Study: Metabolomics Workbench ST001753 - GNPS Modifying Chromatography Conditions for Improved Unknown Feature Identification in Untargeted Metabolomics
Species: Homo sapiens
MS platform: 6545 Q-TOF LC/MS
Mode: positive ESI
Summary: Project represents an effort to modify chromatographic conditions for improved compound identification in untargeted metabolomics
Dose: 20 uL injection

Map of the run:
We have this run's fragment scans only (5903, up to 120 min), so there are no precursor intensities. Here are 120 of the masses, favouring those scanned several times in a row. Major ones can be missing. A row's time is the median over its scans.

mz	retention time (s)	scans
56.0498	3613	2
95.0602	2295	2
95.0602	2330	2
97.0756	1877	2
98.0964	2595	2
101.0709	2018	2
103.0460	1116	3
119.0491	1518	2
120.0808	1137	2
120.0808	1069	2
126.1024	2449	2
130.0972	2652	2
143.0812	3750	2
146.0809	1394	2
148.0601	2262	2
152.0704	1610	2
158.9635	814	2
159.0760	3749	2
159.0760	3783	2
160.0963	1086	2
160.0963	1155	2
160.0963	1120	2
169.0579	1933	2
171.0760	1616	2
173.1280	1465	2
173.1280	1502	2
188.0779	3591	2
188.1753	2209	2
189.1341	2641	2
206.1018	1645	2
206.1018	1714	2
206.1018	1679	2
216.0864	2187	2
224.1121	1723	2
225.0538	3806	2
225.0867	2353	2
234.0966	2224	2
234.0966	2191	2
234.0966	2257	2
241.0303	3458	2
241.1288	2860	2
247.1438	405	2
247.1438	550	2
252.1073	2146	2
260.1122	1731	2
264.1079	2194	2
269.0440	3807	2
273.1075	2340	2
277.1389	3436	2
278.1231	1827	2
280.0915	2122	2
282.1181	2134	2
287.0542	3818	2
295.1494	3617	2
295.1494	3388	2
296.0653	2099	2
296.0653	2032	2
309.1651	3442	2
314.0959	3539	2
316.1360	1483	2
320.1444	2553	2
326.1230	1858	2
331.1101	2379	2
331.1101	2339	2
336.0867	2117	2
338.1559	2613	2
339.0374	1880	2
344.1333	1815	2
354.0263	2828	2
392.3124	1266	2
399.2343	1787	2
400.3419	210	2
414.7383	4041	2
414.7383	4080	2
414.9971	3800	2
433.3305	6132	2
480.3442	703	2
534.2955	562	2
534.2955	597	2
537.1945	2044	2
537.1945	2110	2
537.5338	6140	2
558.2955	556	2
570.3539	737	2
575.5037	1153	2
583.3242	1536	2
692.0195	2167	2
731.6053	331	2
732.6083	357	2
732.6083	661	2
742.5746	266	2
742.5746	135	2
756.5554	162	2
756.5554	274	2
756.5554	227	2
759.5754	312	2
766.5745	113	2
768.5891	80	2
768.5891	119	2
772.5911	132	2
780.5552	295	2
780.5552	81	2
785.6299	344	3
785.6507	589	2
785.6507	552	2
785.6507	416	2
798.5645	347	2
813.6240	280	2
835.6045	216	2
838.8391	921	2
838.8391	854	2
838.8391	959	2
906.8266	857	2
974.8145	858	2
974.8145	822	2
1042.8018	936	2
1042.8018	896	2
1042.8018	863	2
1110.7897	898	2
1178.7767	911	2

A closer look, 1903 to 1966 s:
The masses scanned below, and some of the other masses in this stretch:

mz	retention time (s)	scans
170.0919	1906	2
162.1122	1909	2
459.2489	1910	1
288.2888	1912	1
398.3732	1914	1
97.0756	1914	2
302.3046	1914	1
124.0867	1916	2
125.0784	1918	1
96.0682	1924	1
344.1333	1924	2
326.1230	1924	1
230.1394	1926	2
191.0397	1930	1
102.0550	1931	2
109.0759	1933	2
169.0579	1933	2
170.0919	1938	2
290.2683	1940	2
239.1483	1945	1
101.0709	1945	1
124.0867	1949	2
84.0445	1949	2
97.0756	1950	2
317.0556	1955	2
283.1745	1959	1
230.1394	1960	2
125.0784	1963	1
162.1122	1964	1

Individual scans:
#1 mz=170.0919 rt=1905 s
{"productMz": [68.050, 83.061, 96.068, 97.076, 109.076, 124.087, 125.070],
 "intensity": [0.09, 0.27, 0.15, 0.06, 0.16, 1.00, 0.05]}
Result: [M+H]+ of C7H11N3O2, probably 1-Methyl-L-histidine, Cn1cnc(CC(N)C(=O)O)c1. Class: Carboxylic acids and derivatives.
Peak formulas, by exact mass: 68.050 = C4H6N+; 83.061 = C4H7N2+ from *c1cn(C)cn1; 97.076 = C5H9N2+ from *Cc1cn(C)cn1; 109.076 = C6H9N2+ (CH3NO2 lost); 124.087 = C6H10N3+ (CH2O2 lost); 125.070 = C6H9N2O+ (CH3NO lost)
Structure candidates for C7H11N3O2 [M+H]+, most likely first: 1-Methyl-L-histidine, Cn1cnc(CC(N)C(=O)O)c1: 0.88; not listed: 0.12

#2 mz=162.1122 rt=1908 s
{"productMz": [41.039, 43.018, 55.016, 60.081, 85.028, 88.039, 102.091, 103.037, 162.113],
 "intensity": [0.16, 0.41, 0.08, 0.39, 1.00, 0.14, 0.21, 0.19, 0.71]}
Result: Ion formula C7H16NO3+; adduct and structure open. Class: Organonitrogen compounds.
Peak formulas, by exact mass: 41.039 = C3H5+; 43.018 = C2H3O+; 60.081 = C3H10N+; 85.028 = C4H5O2+; 88.039 = C3H6NO2+ (C4H10O lost); 102.091 = C5H12NO+ (C2H4O2 lost); 162.113 = precursor

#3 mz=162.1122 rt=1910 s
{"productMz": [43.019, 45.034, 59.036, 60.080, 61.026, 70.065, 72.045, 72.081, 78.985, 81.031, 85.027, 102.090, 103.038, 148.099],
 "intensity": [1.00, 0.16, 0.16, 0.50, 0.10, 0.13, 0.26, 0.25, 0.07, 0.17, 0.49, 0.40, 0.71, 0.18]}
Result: Ion formula C7H16NO3+; adduct and structure open.
Peak formulas, by exact mass: 43.019 = C2H3O+; 45.034 = C2H5O+; 60.080 = C3H10N+; 70.065 = C4H8N+ (C3H8O3 lost); 72.045 = C3H6NO+ (C4H10O2 lost); 72.081 = C4H10N+ (C3H6O3 lost); 85.027 = C4H5O2+; 102.090 = C5H12NO+ (C2H4O2 lost); 103.038 = C4H7O3+ (C3H9N lost)

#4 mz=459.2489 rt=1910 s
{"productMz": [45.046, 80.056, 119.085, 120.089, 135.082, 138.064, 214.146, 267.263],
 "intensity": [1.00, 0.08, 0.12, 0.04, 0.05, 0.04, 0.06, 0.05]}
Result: Candidate ion formulas, none certain: C25H35N2O6+, score 0.11.

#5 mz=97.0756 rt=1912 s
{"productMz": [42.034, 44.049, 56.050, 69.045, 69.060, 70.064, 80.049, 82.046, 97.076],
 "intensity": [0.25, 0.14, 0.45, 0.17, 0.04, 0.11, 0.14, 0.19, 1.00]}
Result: Ion formula C5H9N2+; adduct and structure open.
Peak formulas, by exact mass: 42.034 = C2H4N+ (C3H5N lost); 44.049 = C2H6N+ (C3H3N lost); 56.050 = C3H6N+ (C2H3N lost); 69.045 = C3H5N2+ (C2H4 lost); 70.064 = C4H8N+ (HCN lost); 80.049 = C5H6N+ (NH3 lost); 97.076 = precursor

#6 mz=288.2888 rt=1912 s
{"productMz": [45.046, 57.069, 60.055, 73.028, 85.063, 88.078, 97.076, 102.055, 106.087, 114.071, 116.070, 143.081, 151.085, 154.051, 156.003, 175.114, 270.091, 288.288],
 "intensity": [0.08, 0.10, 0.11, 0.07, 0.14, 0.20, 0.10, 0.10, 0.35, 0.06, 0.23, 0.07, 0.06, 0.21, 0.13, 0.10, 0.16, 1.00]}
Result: Ion formula C17H38NO2+; adduct and structure open.

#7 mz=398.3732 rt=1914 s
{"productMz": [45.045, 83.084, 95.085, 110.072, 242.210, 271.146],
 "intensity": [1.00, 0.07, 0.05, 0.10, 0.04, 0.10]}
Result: Candidate ion formulas, none certain: C23H48N3O2+, score 0.41.

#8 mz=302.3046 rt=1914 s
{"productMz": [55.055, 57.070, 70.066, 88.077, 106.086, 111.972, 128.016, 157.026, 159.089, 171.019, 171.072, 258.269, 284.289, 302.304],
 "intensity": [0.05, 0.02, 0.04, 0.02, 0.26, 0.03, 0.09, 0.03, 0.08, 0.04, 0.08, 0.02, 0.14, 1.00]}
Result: Likely formula C18H39NO2 ([M+H]+, ion C18H40NO2+).

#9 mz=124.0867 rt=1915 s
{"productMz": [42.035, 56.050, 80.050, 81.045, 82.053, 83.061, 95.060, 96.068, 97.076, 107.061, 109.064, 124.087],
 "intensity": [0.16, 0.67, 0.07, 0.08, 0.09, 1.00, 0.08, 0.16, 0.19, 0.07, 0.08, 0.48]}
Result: Ion formula C6H10N3+; adduct and structure open.
Peak formulas, by exact mass: 42.035 = C2H4N+ (C4H6N2 lost); 56.050 = C3H6N+ (C3H4N2 lost); 80.050 = C5H6N+ (CH4N2 lost); 81.045 = C4H5N2+ (C2H5N lost); 83.061 = C4H7N2+ (C2H3N lost); 95.060 = C5H7N2+ (CH3N lost); 97.076 = C5H9N2+ (HCN lost); 107.061 = C6H7N2+ (NH3 lost); 124.087 = precursor

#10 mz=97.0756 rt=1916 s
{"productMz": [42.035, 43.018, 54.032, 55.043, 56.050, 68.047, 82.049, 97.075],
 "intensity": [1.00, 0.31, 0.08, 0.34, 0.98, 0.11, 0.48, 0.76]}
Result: Ion formula C5H9N2+; adduct and structure open. Class: Azoles. A better scan would help confirm this.
Peak formulas, by exact mass: 42.035 = C2H4N+ (C3H5N lost); 56.050 = C3H6N+ (C2H3N lost); 97.075 = precursor

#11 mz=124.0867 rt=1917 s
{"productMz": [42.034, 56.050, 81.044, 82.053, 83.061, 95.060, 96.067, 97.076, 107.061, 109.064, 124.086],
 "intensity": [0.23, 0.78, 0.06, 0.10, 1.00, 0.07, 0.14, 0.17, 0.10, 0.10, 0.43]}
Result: Ion formula C6H10N3+; adduct and structure open.
Peak formulas, by exact mass: 42.034 = C2H4N+ (C4H6N2 lost); 56.050 = C3H6N+ (C3H4N2 lost); 81.044 = C4H5N2+ (C2H5N lost); 83.061 = C4H7N2+ (C2H3N lost); 95.060 = C5H7N2+ (CH3N lost); 97.076 = C5H9N2+ (HCN lost); 107.061 = C6H7N2+ (NH3 lost); 109.064 = C5H7N3+•; 124.086 = precursor

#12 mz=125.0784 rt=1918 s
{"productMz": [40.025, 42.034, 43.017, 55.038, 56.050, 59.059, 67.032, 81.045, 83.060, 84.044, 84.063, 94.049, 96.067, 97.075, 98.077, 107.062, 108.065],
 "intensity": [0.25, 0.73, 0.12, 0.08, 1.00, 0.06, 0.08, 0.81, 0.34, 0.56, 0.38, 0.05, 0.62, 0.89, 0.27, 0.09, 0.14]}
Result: Low-mass fragments fit 42.034 C2H4N+.

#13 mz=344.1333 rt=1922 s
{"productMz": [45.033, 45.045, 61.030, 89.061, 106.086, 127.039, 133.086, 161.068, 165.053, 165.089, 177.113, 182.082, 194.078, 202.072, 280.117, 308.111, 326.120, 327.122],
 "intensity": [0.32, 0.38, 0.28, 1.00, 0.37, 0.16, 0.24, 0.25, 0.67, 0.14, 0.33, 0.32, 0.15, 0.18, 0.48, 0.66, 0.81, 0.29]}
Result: Tentatively N-Fructosyl tyrosine, O=C(O)C(Cc1ccc(O)cc1)NCC1(O)OC(CO)C(O)C1O or a related isomer (C15H21NO8, [M+H]+).
Peak formulas, by exact mass: 45.033 = C2H5O+; 89.061 = C4H9O2+; 106.086 = C4H12NO2+; 127.039 = C6H7O3+; 133.086 = C6H13O3+; 177.113 = C8H17O4+; 182.082 = C9H12NO3+; 202.072 = C8H12NO5+; 280.117 = C14H18NO5+ (CH2O2 + H2O lost); 308.111 = C15H18NO6+ (2 H2O lost)
Structure candidates for C15H21NO8 [M+H]+, most likely first: N-Fructosyl tyrosine, O=C(O)C(Cc1ccc(O)cc1)NCC1(O)OC(CO)C(O)C1O: 0.16; N-(1-deoxy-fructopyranos-1-yl)-tyrosine betaine, O=C(O)C(Cc1ccc(O)cc1)NCC1(O)OCC(O)C(O)C1O: 0.08; O=C(O)C(Cc1ccc(O)cc1)NC1(CO)OC(CO)C(O)C1O: 0.06; O=CC(NC(Cc1ccc(O)cc1)C(=O)O)C(O)C(O)C(O)CO (in silico): 0.03; not listed: 0.67

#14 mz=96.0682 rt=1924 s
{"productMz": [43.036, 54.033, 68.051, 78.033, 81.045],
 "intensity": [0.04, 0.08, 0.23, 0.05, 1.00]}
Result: Low-mass fragments fit 81.045 C4H5N2+, 68.051 C4H6N+, 54.033 C3H4N+.

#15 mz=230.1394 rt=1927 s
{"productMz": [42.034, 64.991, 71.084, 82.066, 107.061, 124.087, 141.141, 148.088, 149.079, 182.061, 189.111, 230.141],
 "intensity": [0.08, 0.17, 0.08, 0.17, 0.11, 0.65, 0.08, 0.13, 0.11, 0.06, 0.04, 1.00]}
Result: Ion formula C12H16N5+; adduct and structure open. Class: Diazines.
Peak formulas, by exact mass: 42.034 = C2H4N+; 82.066 = C5H8N+; 107.061 = C6H7N2+; 124.087 = C6H10N3+; 148.088 = C8H10N3+ (C4H6N2 lost); 230.141 = precursor

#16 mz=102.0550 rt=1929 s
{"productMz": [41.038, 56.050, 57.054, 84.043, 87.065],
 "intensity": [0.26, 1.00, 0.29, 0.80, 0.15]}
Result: Likely formula C4H7NO2 ([M+H]+, ion C4H8NO2+).
Peak formulas, by exact mass: 41.038 = C3H5+ (CH3NO2 lost); 56.050 = C3H6N+ (CH2O2 lost); 84.043 = C4H6NO+ (H2O lost)

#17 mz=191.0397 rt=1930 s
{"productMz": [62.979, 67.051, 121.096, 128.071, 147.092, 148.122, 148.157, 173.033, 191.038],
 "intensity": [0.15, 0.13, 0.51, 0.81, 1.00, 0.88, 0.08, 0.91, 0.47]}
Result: Not annotated.

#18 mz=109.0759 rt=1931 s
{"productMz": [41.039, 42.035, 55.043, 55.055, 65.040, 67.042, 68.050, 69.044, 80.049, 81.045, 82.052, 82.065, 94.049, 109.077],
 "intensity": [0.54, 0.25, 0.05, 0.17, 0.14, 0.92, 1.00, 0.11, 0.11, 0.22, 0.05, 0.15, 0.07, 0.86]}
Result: Ion formula C6H9N2+; adduct and structure open.
Peak formulas, by exact mass: 41.039 = C3H5+ (C3H4N2 lost); 42.035 = C2H4N+ (C4H5N lost); 55.055 = C4H7+ (C2H2N2 lost); 65.040 = C5H5+ (CH4N2 lost); 68.050 = C4H6N+ (C2H3N lost); 80.049 = C5H6N+ (CH3N lost); 81.045 = C4H5N2+ (C2H4 lost); 82.065 = C5H8N+ (HCN lost); 109.077 = precursor

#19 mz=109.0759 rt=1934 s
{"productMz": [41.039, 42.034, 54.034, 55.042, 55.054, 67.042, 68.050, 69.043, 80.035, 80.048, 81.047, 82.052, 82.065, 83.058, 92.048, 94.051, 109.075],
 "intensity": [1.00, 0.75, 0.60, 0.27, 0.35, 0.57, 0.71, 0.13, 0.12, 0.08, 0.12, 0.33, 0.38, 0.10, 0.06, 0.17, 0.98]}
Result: Ion formula C6H9N2+; adduct and structure open. May be an in-source fragment.
Peak formulas, by exact mass: 41.039 = C3H5+ (C3H4N2 lost); 42.034 = C2H4N+ (C4H5N lost); 54.034 = C3H4N+ (C3H5N lost); 55.054 = C4H7+ (C2H2N2 lost); 68.050 = C4H6N+ (C2H3N lost); 82.065 = C5H8N+ (HCN lost); 109.075 = precursor

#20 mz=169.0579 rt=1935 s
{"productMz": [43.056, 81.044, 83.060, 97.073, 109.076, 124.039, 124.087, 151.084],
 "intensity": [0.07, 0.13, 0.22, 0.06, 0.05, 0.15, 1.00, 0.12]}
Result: Tentative composition C5H10N2NaO3+. Another ion of the same compound would help confirm this. Much of the strong signal is not assigned to this ion.

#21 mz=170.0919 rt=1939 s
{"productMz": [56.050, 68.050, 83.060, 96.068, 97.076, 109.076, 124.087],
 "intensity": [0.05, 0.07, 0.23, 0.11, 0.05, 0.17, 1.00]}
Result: [M+H]+ of C7H11N3O2, probably 1-Methyl-L-histidine, Cn1cnc(CC(N)C(=O)O)c1. Class: Carboxylic acids and derivatives.
Peak formulas, by exact mass: 56.050 = C3H6N+; 68.050 = C4H6N+; 83.060 = C4H7N2+ from *c1cn(C)cn1; 97.076 = C5H9N2+ from *Cc1cn(C)cn1; 109.076 = C6H9N2+ (CH3NO2 lost); 124.087 = C6H10N3+ (CH2O2 lost)
Structure candidates for C7H11N3O2 [M+H]+, most likely first: 1-Methyl-L-histidine, Cn1cnc(CC(N)C(=O)O)c1: 0.88; not listed: 0.12

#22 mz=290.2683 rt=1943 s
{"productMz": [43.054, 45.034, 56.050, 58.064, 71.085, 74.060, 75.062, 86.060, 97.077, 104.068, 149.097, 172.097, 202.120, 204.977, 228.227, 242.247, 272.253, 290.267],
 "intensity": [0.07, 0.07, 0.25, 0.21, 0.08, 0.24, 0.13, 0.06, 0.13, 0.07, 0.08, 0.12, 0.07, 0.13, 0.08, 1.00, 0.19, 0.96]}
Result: Likely formula C16H35NO3 ([M+H]+, ion C16H36NO3+).
Peak formulas, by exact mass: 43.054 = C3H7+; 45.034 = C2H5O+; 56.050 = C3H6N+; 58.064 = C3H8N+; 71.085 = C5H11+; 74.060 = C3H8NO+; 86.060 = C4H8NO+; 242.247 = C15H32NO+ (CH4O2 lost); 290.267 = precursor

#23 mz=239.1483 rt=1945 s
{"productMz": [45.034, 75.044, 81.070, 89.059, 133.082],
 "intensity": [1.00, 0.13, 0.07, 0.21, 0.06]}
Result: [M+H]+ of C10H22O6; probably pentaethylene glycol, OCCOCCOCCOCCOCCO or a near isomer.
Peak formulas, by exact mass: 45.034 = C2H5O+; 75.044 = C3H7O2+; 81.070 = C6H9+; 89.059 = C4H9O2+
Structure candidates for C10H22O6 [M+H]+, most likely first: pentaethylene glycol, OCCOCCOCCOCCOCCO: 0.38; not listed: 0.62

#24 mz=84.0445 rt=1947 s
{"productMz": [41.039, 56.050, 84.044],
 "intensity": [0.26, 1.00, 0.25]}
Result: Likely formula C4H5NO ([M+H]+, ion C4H6NO+).
Peak formulas, by exact mass: 41.039 = C3H5+ (HNCO lost); 56.050 = C3H6N+ (CO lost); 84.044 = precursor
Structure candidates for C4H5NO [M+H]+, most likely first: 1H-pyrrol-2-ol, Oc1ccc[nH]1: 0.06; 3-methylideneazetidin-2-one, C=C1CNC1=O: 0.05; allyl isocyanate, C=CCN=C=O: 0.04; not listed: 0.85

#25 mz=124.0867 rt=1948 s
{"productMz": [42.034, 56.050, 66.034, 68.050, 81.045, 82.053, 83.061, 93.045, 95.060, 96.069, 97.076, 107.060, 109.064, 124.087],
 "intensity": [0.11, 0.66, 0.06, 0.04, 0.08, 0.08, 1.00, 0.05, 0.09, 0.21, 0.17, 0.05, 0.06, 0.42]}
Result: Ion formula C6H10N3+; adduct and structure open.
Peak formulas, by exact mass: 42.034 = C2H4N+ (C4H6N2 lost); 56.050 = C3H6N+ (C3H4N2 lost); 66.034 = C4H4N+ (C2H6N2 lost); 68.050 = C4H6N+ (C2H4N2 lost); 81.045 = C4H5N2+ (C2H5N lost); 83.061 = C4H7N2+ (C2H3N lost); 93.045 = C5H5N2+ (CH5N lost); 95.060 = C5H7N2+ (CH3N lost); 97.076 = C5H9N2+ (HCN lost); 107.060 = C6H7N2+ (NH3 lost); 124.087 = precursor

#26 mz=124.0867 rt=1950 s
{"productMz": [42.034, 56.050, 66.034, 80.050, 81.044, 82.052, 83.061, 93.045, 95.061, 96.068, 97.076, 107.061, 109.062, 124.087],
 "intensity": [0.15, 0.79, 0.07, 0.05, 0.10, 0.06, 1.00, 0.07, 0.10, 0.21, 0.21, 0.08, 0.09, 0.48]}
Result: Ion formula C6H10N3+; adduct and structure open.
Peak formulas, by exact mass: 42.034 = C2H4N+ (C4H6N2 lost); 56.050 = C3H6N+ (C3H4N2 lost); 66.034 = C4H4N+ (C2H6N2 lost); 80.050 = C5H6N+ (CH4N2 lost); 81.044 = C4H5N2+ (C2H5N lost); 83.061 = C4H7N2+ (C2H3N lost); 93.045 = C5H5N2+ (CH5N lost); 95.061 = C5H7N2+ (CH3N lost); 97.076 = C5H9N2+ (HCN lost); 107.061 = C6H7N2+ (NH3 lost); 124.087 = precursor

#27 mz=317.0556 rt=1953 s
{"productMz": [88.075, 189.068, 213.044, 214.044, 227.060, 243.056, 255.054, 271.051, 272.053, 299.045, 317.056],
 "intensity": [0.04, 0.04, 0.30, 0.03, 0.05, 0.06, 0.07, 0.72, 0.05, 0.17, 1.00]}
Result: Candidate ion formulas, none certain: C10H13N4O6S+, score 0.14. Precursor loses H2O to 299.045, CH2O2 to 271.051. Low-mass fragments fit 88.075 C4H10NO+.

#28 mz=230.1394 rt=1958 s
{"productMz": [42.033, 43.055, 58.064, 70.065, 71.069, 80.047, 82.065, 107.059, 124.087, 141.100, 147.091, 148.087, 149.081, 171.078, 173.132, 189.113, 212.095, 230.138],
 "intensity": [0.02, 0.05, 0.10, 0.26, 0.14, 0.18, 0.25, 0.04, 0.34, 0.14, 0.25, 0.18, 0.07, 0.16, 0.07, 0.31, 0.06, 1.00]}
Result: Candidate ion formulas, none certain: C11H20NO4+, score 0.15. Low-mass fragments fit 82.065 C5H8N+, 70.065 C4H8N+, 58.064 C3H8N+, 43.055 C3H7+, 42.033 C2H4N+.

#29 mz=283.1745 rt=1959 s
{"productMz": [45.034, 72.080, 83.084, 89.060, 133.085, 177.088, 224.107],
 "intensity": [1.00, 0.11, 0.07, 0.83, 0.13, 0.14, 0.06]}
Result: Tentatively Hexaethylene glycol, OCCOCCOCCOCCOCCOCCO (C12H26O7, [M+H]+). Class: Organooxygen compounds.
Peak formulas, by exact mass: 45.034 = C2H5O+; 89.060 = C4H9O2+; 133.085 = C6H13O3+
Structure candidates for C12H26O7 [M+H]+, most likely first: Hexaethylene glycol, OCCOCCOCCOCCOCCOCCO: 0.69; not listed: 0.31

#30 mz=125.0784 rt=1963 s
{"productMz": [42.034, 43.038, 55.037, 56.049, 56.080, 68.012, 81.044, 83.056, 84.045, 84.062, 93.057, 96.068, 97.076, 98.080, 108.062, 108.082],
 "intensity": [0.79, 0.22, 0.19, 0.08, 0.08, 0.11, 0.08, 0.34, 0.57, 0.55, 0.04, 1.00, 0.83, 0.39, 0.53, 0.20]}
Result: Low-mass fragments fit 56.049 C3H6N+, 42.034 C2H4N+.

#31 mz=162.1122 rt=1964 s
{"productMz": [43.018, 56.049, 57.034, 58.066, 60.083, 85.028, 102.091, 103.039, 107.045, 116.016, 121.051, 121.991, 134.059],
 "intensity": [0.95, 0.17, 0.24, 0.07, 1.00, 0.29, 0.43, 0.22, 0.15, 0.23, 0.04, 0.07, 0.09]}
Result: Ion formula C7H16NO3+; adduct and structure open.
Peak formulas, by exact mass: 43.018 = C2H3O+; 56.049 = C3H6N+; 57.034 = C3H5O+; 58.066 = C3H8N+; 85.028 = C4H5O2+; 102.091 = C5H12NO+ (C2H4O2 lost); 103.039 = C4H7O3+ (C3H9N lost)

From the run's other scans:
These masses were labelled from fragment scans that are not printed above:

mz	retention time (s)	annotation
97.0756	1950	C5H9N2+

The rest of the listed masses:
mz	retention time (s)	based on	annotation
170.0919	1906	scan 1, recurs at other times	likely 1-Methyl-L-histidine, C7H11N3O2 [M+H]+ (perhaps background, or a peak's tail)
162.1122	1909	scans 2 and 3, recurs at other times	C7H16NO3+ (perhaps background, or a peak's tail)
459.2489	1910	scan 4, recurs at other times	unknown (perhaps background, or a peak's tail)
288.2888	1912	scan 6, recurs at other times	probably C17H38NO2+ (perhaps background, or a peak's tail)
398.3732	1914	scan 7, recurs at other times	unknown (perhaps background, or a peak's tail)
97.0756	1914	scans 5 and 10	C5H9N2+
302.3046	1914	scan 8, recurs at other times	probably C18H39NO2 [M+H]+ (perhaps background, or a peak's tail)
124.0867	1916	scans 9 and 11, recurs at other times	C6H10N3+ (perhaps background, or a peak's tail)
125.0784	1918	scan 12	unknown
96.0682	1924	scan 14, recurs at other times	unknown (perhaps background, or a peak's tail)
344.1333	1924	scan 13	tentatively N-Fructosyl tyrosine or an isomer, C15H21NO8 [M+H]+
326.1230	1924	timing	probably [M+H-H2O]+ of the molecule that gives 344.1333 (tentatively N-Fructosyl tyrosine or an isomer)
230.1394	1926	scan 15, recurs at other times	C12H16N5+ (perhaps background, or a peak's tail)
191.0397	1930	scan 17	unknown
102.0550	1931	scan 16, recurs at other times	probably C4H7NO2 [M+H]+ (perhaps background, or a peak's tail)
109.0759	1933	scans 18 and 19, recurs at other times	C6H9N2+ (perhaps background, or a peak's tail)
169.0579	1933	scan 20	tentatively C5H10N2NaO3+ (the spectrum may be mixed)
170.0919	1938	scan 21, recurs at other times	likely 1-Methyl-L-histidine, C7H11N3O2 [M+H]+ (perhaps background, or a peak's tail)
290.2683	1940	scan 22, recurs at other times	probably C16H35NO3 [M+H]+ (perhaps background, or a peak's tail)
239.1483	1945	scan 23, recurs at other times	likely pentaethylene glycol or an isomer, C10H22O6 [M+H]+, usually a lab contaminant (perhaps background, or a peak's tail)
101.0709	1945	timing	probably [M+NH4]+ of the molecule that gives 84.0445 (C4H5NO)
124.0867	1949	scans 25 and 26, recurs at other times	C6H10N3+ (perhaps background, or a peak's tail)
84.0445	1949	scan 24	probably C4H5NO [M+H]+
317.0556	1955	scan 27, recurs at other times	unknown (perhaps background, or a peak's tail)
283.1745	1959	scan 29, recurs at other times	tentatively Hexaethylene glycol, C12H26O7 [M+H]+, usually a lab contaminant (perhaps background, or a peak's tail)
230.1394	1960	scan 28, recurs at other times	unknown (perhaps background, or a peak's tail)
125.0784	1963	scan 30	unknown
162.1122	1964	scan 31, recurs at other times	C7H16NO3+ (perhaps background, or a peak's tail)

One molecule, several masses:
- At 1924 s, 2 masses probably come from one molecule, tentatively N-Fructosyl tyrosine or an isomer (C15H21NO8): 344.1333 [M+H]+ and 326.1230 [M+H-H2O]+.
- At 1949 s, 2 masses probably come from one molecule, C4H5NO: 84.0445 [M+H]+ and 101.0709 [M+NH4]+.